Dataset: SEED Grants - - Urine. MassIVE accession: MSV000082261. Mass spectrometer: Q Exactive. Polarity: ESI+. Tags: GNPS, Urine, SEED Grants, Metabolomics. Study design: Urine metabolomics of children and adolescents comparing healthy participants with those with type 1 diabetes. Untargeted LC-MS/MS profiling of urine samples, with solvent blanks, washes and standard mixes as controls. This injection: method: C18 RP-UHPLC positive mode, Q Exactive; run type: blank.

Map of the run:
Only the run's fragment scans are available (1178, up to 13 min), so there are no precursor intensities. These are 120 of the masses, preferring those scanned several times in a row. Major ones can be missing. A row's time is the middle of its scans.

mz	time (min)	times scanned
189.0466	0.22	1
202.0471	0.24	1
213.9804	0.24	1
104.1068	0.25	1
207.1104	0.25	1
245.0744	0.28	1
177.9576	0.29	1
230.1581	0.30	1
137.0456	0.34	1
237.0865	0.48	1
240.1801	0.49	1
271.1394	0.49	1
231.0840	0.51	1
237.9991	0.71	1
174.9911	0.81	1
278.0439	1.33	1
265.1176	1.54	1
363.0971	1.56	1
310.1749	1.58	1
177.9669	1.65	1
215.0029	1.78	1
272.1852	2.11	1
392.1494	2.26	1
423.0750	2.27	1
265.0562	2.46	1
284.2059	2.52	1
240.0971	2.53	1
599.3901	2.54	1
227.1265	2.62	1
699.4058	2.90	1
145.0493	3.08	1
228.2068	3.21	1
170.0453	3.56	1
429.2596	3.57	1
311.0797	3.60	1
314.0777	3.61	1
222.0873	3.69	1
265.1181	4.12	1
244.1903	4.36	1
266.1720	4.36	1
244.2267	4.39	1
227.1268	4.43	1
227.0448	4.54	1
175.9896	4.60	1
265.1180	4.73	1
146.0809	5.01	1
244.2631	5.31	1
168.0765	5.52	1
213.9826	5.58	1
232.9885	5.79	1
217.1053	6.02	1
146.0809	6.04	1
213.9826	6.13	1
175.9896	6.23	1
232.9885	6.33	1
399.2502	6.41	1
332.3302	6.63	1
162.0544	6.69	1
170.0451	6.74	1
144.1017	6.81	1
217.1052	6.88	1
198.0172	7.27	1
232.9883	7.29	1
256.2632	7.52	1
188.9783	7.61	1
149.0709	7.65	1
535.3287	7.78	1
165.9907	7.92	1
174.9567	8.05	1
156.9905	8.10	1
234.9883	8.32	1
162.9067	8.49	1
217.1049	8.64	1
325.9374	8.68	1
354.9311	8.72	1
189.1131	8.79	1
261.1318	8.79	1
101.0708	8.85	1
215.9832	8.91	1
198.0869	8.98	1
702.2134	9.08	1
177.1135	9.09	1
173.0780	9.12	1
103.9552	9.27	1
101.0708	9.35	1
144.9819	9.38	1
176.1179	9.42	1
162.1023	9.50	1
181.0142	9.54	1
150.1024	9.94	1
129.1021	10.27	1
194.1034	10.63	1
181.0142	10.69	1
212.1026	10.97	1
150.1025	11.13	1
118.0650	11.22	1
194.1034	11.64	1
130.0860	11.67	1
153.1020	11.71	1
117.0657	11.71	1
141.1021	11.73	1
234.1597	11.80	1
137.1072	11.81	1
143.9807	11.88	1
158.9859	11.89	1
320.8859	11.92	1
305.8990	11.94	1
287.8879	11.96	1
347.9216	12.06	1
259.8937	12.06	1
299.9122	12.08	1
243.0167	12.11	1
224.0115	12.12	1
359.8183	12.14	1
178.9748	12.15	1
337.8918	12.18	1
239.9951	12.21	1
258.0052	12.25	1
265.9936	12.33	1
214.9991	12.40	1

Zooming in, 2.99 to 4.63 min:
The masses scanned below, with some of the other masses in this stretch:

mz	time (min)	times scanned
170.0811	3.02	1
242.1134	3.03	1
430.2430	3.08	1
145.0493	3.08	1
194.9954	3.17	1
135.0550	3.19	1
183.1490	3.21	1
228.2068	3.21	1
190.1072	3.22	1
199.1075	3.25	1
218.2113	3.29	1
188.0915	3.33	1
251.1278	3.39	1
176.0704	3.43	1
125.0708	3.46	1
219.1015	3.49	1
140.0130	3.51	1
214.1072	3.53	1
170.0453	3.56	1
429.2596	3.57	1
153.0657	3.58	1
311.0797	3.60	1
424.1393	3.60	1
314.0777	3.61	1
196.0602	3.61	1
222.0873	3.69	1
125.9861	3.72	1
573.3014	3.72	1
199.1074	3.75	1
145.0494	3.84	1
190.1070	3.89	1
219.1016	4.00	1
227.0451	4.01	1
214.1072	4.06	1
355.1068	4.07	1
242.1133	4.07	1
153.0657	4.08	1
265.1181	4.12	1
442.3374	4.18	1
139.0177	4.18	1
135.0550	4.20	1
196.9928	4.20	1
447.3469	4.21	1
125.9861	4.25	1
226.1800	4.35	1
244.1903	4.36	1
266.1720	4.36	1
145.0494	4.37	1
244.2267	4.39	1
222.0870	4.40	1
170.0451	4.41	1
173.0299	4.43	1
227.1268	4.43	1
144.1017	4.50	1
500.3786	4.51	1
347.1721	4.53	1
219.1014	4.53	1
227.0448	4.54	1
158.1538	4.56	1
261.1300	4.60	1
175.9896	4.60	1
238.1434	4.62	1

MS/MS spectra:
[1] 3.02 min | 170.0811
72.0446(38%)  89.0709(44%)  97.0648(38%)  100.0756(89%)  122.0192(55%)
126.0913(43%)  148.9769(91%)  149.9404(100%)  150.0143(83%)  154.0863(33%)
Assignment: Composition C8H12NO3+; not identified further. This scan alone may not settle the call. Some main peaks are unassigned, so the spectrum may be mixed.

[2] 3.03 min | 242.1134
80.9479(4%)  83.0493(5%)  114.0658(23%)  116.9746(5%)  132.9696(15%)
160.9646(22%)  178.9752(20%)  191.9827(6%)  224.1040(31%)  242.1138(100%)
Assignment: Losses from the precursor: H2O to 224.1040. Fragments with one fitting formula: 114.0658 C4H8N3O+, 83.0493 C5H7O+.

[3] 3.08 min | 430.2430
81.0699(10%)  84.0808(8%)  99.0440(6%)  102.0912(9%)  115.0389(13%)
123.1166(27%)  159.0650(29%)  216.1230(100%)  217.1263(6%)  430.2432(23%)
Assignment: Composition C21H36NO8+; not identified further. Class: Carboxylic acids and derivatives.
Fragment ions:
  81.0699 C6H9+
  84.0808 C5H10N+
  99.0440 C5H7O2+
  102.0912 C5H12NO+
  115.0389 C5H7O3+
  123.1166 C9H15+
  159.0650 C7H11O4+
  216.1230 C10H18NO4+
  430.2432 C21H36NO8+ (precursor)

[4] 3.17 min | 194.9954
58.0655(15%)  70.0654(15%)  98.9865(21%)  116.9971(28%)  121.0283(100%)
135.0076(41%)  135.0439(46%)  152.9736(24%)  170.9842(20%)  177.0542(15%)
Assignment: Probably not a sample metabolite as such: calcium adduct ion, CaC2H8N4O2Cl+.

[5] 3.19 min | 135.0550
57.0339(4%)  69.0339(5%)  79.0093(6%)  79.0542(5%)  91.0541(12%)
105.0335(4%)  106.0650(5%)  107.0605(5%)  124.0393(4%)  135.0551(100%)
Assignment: Composition C7H7N2O+; not identified further.

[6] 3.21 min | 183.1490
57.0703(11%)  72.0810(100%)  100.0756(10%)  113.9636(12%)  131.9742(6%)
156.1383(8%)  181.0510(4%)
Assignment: Composition C10H19N2O+; not identified further.
Fragment ions:
  57.0703 C4H9+
  72.0810 C4H10N+
  100.0756 C5H10NO+ loss of C5H9N
  156.1383 C9H18NO+ loss of HCN

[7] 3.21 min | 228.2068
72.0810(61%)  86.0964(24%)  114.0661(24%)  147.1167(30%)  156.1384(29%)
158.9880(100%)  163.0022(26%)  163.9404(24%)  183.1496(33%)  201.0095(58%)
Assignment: Best ion formula, uncertain: C12H26N3O+. This spectrum alone may not be enough to confirm it.

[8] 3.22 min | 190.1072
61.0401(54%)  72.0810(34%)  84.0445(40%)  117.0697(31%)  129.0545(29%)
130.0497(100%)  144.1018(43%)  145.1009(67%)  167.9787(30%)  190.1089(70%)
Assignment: Losses from the precursor: CH2O2 to 144.1018. Fragments with one fitting formula: 144.1018 C7H14NO2+, 130.0497 C5H8NO3+, 129.0545 C6H9O3+, 84.0445 C4H6NO+, 72.0810 C4H10N+. Often a marker: 84.0445 (glutamate or glutamine fragment); isomers are possible.

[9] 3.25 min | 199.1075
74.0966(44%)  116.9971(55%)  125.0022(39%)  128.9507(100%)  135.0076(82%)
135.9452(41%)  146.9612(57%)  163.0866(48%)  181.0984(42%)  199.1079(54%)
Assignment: Composition C9H15N2O3+; not identified further. This ion alone may not settle the call. Some main peaks are unassigned, so the spectrum may be mixed.

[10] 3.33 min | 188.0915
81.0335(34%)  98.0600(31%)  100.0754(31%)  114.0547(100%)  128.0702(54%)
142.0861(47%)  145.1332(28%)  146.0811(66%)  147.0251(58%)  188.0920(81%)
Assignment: Likely formula C8H13NO4 ([M+H]+, ion C8H14NO4+).
Fragment ions:
  81.0335 C5H5O+
  98.0600 C5H8NO+ loss of C3H6O3
  100.0754 C5H10NO+ loss of C3H4O3
  114.0547 C5H8NO2+ loss of C3H6O2
  128.0702 C6H10NO2+ loss of C2H4O2
  142.0861 C7H12NO2+ loss of CH2O2
  146.0811 C6H12NO3+ loss of C2H2O
  188.0920 C8H14NO4+ (precursor)

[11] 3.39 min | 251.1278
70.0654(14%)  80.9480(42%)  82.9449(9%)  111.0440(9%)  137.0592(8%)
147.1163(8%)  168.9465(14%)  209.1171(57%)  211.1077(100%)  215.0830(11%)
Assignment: Losses from the precursor: C2H2O to 209.1171. Fragments with one fitting formula: 147.1163 C11H15+, 111.0440 C6H7O2+, 70.0654 C4H8N+.

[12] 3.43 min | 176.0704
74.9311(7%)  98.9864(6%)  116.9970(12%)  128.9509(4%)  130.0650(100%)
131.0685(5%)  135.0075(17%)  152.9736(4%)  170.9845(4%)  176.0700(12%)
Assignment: Tentatively Indole-3-acetic acid, O=C(O)Cc1c[nH]c2ccccc12 (C10H9NO2, [M+H]+).
Fragment ions:
  130.0650 C9H8N+ loss of CH2O2
  176.0700 C10H10NO2+ (precursor)
Structure candidates for C10H9NO2 [M+H]+, most likely first:
  Indole-3-acetic acid, O=C(O)Cc1c[nH]c2ccccc12 (0.57)
  other (0.43)

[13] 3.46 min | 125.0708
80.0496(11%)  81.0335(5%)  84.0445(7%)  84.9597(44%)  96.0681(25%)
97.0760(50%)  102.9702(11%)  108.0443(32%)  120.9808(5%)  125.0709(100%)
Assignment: Likely formula C6H8N2O ([M+H]+, ion C6H9N2O+).
Fragment ions:
  80.0496 C5H6N+ loss of CH3NO
  81.0335 C5H5O+ loss of CH4N2
  84.0445 C4H6NO+ loss of C2H3N
  97.0760 C5H9N2+ loss of CO
  108.0443 C6H6NO+ loss of NH3
  125.0709 C6H9N2O+ (precursor)

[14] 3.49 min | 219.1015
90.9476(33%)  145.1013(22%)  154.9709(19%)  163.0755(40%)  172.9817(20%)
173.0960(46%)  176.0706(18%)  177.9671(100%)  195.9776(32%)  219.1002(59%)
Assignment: Composition C13H15O3+; not identified further.

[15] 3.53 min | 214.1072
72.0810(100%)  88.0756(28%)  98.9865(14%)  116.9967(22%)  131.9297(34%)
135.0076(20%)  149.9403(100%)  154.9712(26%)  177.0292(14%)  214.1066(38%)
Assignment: Best ion formula, uncertain: C10H16NO4+. This spectrum alone may not be enough to confirm it.

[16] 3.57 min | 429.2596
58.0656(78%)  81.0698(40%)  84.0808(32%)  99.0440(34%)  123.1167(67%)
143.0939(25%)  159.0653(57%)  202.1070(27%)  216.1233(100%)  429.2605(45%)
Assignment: Fragments with one fitting formula: 159.0653 C7H11O4+, 123.1167 C9H15+, 99.0440 C5H7O2+, 84.0808 C5H10N+, 81.0698 C6H9+, 58.0656 C3H8N+. Often a marker: 84.0808 (lysine or pipecolate immonium); isomers are possible. Candidate ion formulas, none certain: C21H37N2O7+, score 0.15.

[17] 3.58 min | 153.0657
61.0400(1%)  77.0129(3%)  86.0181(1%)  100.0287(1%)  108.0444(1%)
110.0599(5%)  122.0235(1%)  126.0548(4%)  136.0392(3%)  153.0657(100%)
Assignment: Composition C7H9N2O2+; not identified further.
Fragment ions:
  77.0129 C4HN2+ loss of C3H8O2
  108.0444 C6H6NO+ loss of CH3NO
  110.0599 C6H8NO+ loss of HNCO
  122.0235 C6H4NO2+ loss of CH5N
  126.0548 C6H8NO2+ loss of HCN
  136.0392 C7H6NO2+ loss of NH3
  153.0657 C7H9N2O2+ (precursor)

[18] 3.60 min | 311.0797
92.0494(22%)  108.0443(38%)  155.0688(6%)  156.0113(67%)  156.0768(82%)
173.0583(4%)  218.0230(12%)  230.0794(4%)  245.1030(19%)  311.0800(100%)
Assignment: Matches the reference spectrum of Sulfadimethoxine. Formula C12H14N4O4S, ion [M+H]+, structure COc1cc(NS(=O)(=O)c2ccc(N)cc2)nc(OC)n1. The isomer Sulfadoxine (COc1ncnc(NS(=O)(=O)c2ccc(N)cc2)c1OC) fits about as well.
Fragment ions:
  92.0494 C6H6N+
  108.0443 C6H6NO+
  156.0113 C6H6NO2S+
  156.0768 C6H10N3O2+
  218.0230 C6H8N3O4S+ loss of C6H7N
  245.1030 C12H13N4O2+ loss of H2O2S
  311.0800 C12H15N4O4S+ (precursor)

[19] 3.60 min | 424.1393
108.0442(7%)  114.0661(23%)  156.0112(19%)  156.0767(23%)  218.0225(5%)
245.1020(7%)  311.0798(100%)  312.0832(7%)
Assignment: Fragments with one fitting formula: 156.0767 C6H10N3O2+, 114.0661 C4H8N3O+, 108.0442 C6H6NO+.

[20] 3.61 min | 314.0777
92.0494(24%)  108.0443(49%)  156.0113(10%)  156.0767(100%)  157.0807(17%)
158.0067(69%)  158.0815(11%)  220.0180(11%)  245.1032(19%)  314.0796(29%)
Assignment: Fragments with one fitting formula: 158.0815 C7H12NO3+, 156.0767 C6H10N3O2+, 108.0443 C6H6NO+, 92.0494 C6H6N+.

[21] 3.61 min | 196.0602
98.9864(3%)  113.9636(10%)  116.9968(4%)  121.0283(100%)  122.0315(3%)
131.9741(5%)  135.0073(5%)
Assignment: Composition C9H10NO4+; not identified further.
Fragment ions:
  121.0283 C7H5O2+ loss of C2H5NO2

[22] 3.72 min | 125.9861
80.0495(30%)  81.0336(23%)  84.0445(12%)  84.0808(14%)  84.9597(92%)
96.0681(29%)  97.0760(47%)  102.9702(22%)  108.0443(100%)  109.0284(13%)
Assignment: Unassigned.

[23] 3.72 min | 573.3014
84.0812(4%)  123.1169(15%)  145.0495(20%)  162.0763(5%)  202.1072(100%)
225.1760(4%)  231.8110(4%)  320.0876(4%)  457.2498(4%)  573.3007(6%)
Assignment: Fragments with one fitting formula: 162.0763 C6H12NO4+, 145.0495 C6H9O4+, 123.1169 C9H15+.

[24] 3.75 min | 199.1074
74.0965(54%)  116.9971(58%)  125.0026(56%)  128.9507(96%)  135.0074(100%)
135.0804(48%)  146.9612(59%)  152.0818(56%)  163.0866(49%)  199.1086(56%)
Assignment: Best ion formula, uncertain: C9H15N2O3+. This ion alone may not settle the call. Some main peaks are unassigned, so the spectrum may be mixed.

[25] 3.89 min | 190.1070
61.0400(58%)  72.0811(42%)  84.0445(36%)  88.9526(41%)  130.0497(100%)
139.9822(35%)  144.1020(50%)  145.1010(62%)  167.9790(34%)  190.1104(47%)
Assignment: Composition C8H16NO4+; not identified further. Some main peaks are unassigned, so the spectrum may be mixed.

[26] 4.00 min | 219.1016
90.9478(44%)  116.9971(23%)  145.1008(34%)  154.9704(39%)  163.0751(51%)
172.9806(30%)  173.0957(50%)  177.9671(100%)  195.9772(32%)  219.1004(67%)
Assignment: Composition C13H15O3+; not identified further. Some main peaks are unassigned, so the spectrum may be mixed.

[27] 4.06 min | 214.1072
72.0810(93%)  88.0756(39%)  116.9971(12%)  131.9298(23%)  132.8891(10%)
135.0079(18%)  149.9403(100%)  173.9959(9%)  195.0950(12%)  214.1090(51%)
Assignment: Fragments with one fitting formula: 88.0756 C4H10NO+, 72.0810 C4H10N+.

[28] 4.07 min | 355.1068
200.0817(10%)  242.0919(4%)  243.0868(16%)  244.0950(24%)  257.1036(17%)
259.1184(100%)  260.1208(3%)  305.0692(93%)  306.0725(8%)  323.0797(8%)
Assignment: Likely formula C14H18N4O5S ([M+H]+, ion C14H19N4O5S+).
Fragment ions:
  200.0817 C11H10N3O+
  243.0868 C12H11N4O2+
  244.0950 C12H12N4O2+•
  257.1036 C13H13N4O2+
  259.1184 C13H15N4O2+ loss of CH4O3S
  305.0692 C13H13N4O3S+
  323.0797 C13H15N4O4S+ loss of CH4O

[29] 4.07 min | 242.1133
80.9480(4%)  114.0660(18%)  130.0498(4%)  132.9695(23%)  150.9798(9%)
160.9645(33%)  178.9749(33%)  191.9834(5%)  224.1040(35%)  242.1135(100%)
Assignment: Losses from the precursor: H2O to 224.1040. Fragments with one fitting formula: 130.0498 C5H8NO3+, 114.0660 C4H8N3O+.

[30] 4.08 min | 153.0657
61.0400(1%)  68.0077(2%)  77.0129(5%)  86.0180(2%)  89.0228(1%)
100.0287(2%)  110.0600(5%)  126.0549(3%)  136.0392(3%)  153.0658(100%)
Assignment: Composition C7H9N2O2+; not identified further.
Fragment ions:
  77.0129 C4HN2+ loss of C3H8O2
  110.0600 C6H8NO+ loss of HNCO
  126.0549 C6H8NO2+ loss of HCN
  136.0392 C7H6NO2+ loss of NH3
  153.0658 C7H9N2O2+ (precursor)

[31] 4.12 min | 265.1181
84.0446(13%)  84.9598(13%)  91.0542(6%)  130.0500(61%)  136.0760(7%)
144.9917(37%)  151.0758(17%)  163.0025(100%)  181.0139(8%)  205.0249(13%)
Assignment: Likely Phenylacetylglutamine, NC(=O)CCC(NC(=O)Cc1ccccc1)C(=O)O (C13H16N2O4, [M+H]+). Class: Carboxylic acids and derivatives.
Fragment ions:
  84.0446 C4H6NO+
  91.0542 C7H7+ benzyl/tropylium
  130.0500 C5H8NO3+ (piece *C(CCC(N)=O)C(=O)O)
  136.0760 C8H10NO+ (piece *NC(=O)Cc1ccccc1)
  151.0758 C9H11O2+
Structure candidates for C13H16N2O4 [M+H]+, most likely first:
  Phenylacetylglutamine, NC(=O)CCC(NC(=O)Cc1ccccc1)C(=O)O (0.89)
  other (0.11)

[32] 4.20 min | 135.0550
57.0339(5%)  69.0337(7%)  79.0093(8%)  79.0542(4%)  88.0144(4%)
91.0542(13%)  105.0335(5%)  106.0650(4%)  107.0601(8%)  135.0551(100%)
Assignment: Best ion formula, uncertain: C7H7N2O+.

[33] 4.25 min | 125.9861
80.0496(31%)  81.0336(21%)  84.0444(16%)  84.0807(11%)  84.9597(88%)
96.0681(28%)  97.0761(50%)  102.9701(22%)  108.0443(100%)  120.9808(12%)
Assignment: Unassigned.

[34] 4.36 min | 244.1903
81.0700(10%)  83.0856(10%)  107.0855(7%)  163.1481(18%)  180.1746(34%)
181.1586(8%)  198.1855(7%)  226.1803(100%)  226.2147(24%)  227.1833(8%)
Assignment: Likely formula C13H25NO3 ([M+H]+, ion C13H26NO3+). Class: Fatty Acyls.
Fragment ions:
  81.0700 C6H9+
  83.0856 C6H11+
  107.0855 C8H11+
  163.1481 C12H19+
  180.1746 C12H22N+ loss of CH2O2 + H2O
  181.1586 C12H21O+ loss of CH5NO2
  198.1855 C12H24NO+ loss of CH2O2
  226.1803 C13H24NO2+ loss of H2O
Structure candidates for C13H25NO3 [M+H]+, most likely first:
  13-amino-13-oxotridecanoic acid, NC(=O)CCCCCCCCCCCC(=O)O (in silico) (0.21)
  other (0.79)

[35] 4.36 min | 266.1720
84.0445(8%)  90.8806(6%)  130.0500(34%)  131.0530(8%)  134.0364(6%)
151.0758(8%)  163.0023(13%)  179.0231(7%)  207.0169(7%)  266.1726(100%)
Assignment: Appears at about the same time as scan 34, and the two masses fit one molecule, C13H25NO3, as [M+H]+ there and [M+Na]+ here. That would make the ion C13H25NNaO3+.

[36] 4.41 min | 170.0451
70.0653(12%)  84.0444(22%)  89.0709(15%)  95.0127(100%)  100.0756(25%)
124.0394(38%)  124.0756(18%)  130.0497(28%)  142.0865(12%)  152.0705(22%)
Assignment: Likely N-(2-furoyl)glycine, O=C(O)CNC(=O)c1ccco1 or a close isomer (C7H7NO4, [M+H]+).
Fragment ions:
  70.0653 C4H8N+ loss of C3O4
  84.0444 C4H6NO+ loss of C3H2O3
  95.0127 C5H3O2+ loss of C2H5NO2
  124.0394 C6H6NO2+ loss of CH2O2
Structure candidates for C7H7NO4 [M+H]+, most likely first:
  N-(2-furoyl)glycine, O=C(O)CNC(=O)c1ccco1 (0.25)
  other (0.75)

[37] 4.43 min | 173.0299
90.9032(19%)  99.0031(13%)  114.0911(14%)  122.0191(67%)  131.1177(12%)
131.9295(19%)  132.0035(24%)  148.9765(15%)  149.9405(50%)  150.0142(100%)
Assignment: Unassigned.

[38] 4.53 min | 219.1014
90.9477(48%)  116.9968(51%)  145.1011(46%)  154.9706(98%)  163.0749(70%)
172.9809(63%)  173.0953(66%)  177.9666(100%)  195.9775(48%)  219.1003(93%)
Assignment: Composition C13H15O3+; not identified further. Some main peaks are unassigned, so the spectrum may be mixed.

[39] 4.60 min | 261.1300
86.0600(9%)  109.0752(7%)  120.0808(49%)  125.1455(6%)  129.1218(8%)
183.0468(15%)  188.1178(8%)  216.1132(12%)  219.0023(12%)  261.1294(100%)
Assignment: No annotation.

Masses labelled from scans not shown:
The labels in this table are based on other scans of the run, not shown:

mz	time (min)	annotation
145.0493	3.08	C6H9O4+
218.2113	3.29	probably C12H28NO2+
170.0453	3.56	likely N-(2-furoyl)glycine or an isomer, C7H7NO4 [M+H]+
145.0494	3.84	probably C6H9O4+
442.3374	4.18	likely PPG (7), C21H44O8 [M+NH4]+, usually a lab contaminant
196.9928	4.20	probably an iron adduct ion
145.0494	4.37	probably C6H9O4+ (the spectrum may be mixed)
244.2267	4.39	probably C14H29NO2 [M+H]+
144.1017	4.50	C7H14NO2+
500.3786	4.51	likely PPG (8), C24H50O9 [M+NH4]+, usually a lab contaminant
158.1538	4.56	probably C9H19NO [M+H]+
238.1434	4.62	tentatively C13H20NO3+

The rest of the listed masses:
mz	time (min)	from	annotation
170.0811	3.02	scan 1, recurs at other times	probably C8H12NO3+ (the spectrum may be mixed) (perhaps background, or a peak's tail)
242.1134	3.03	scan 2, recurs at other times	unknown (perhaps background, or a peak's tail)
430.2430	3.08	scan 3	C21H36NO8+
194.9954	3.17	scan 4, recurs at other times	probably a calcium adduct ion (perhaps background, or a peak's tail)
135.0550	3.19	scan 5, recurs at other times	probably C7H7N2O+ (perhaps background, or a peak's tail)
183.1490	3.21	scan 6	C10H19N2O+
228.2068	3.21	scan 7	tentatively C12H26N3O+
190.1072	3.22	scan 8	unknown
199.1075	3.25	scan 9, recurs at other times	probably C9H15N2O3+ (the spectrum may be mixed) (perhaps background, or a peak's tail)
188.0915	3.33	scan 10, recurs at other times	probably C8H13NO4 [M+H]+ (perhaps background, or a peak's tail)
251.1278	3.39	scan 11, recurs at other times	unknown (perhaps background, or a peak's tail)
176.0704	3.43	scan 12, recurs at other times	tentatively Indole-3-acetic acid, C10H9NO2 [M+H]+ (perhaps background, or a peak's tail)
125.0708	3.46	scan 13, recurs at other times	probably C6H8N2O [M+H]+ (perhaps background, or a peak's tail)
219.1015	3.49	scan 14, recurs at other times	probably C13H15O3+ (perhaps background, or a peak's tail)
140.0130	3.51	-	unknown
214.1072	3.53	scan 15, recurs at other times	tentatively C10H16NO4+ (perhaps background, or a peak's tail)
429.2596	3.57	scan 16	unknown
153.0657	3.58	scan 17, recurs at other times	C7H9N2O2+ (perhaps background, or a peak's tail)
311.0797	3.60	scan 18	putatively Sulfadimethoxine or an isomer, C12H14N4O4S [M+H]+, often an added standard
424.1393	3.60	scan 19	unknown
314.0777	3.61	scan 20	unknown
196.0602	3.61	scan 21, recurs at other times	C9H10NO4+ (perhaps background, or a peak's tail)
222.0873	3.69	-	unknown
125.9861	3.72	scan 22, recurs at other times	unknown (perhaps background, or a peak's tail)
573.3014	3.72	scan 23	unknown
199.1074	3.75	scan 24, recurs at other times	tentatively C9H15N2O3+ (the spectrum may be mixed) (perhaps background, or a peak's tail)
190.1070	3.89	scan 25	probably C8H16NO4+ (the spectrum may be mixed)
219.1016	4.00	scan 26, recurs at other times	probably C13H15O3+ (the spectrum may be mixed) (perhaps background, or a peak's tail)
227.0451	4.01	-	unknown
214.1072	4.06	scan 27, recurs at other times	unknown (perhaps background, or a peak's tail)
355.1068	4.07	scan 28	probably C14H18N4O5S [M+H]+
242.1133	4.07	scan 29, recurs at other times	unknown (perhaps background, or a peak's tail)
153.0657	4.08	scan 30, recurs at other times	C7H9N2O2+ (perhaps background, or a peak's tail)
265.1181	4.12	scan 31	likely Phenylacetylglutamine, C13H16N2O4 [M+H]+
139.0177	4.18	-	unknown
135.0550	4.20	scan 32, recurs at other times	tentatively C7H7N2O+ (perhaps background, or a peak's tail)
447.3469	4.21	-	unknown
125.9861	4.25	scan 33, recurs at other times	unknown (perhaps background, or a peak's tail)
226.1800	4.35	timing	probably [M+H-H2O]+ of the molecule that gives 244.1903 (C13H25NO3)
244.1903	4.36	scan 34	probably C13H25NO3 [M+H]+
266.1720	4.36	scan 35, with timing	probably [M+Na]+ of the molecule that gives 244.1903 (C13H25NO3)
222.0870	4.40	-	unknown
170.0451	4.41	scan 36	likely N-(2-furoyl)glycine or an isomer, C7H7NO4 [M+H]+
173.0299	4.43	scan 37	unknown
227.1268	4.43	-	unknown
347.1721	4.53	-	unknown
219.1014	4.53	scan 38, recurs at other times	probably C13H15O3+ (the spectrum may be mixed) (perhaps background, or a peak's tail)
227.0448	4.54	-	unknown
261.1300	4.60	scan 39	unknown
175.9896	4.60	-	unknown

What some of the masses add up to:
- At 4.36 min, 3 masses probably come from one molecule, C13H25NO3: 244.1903 [M+H]+, 266.1720 [M+Na]+ and 226.1800 [M+H-H2O]+.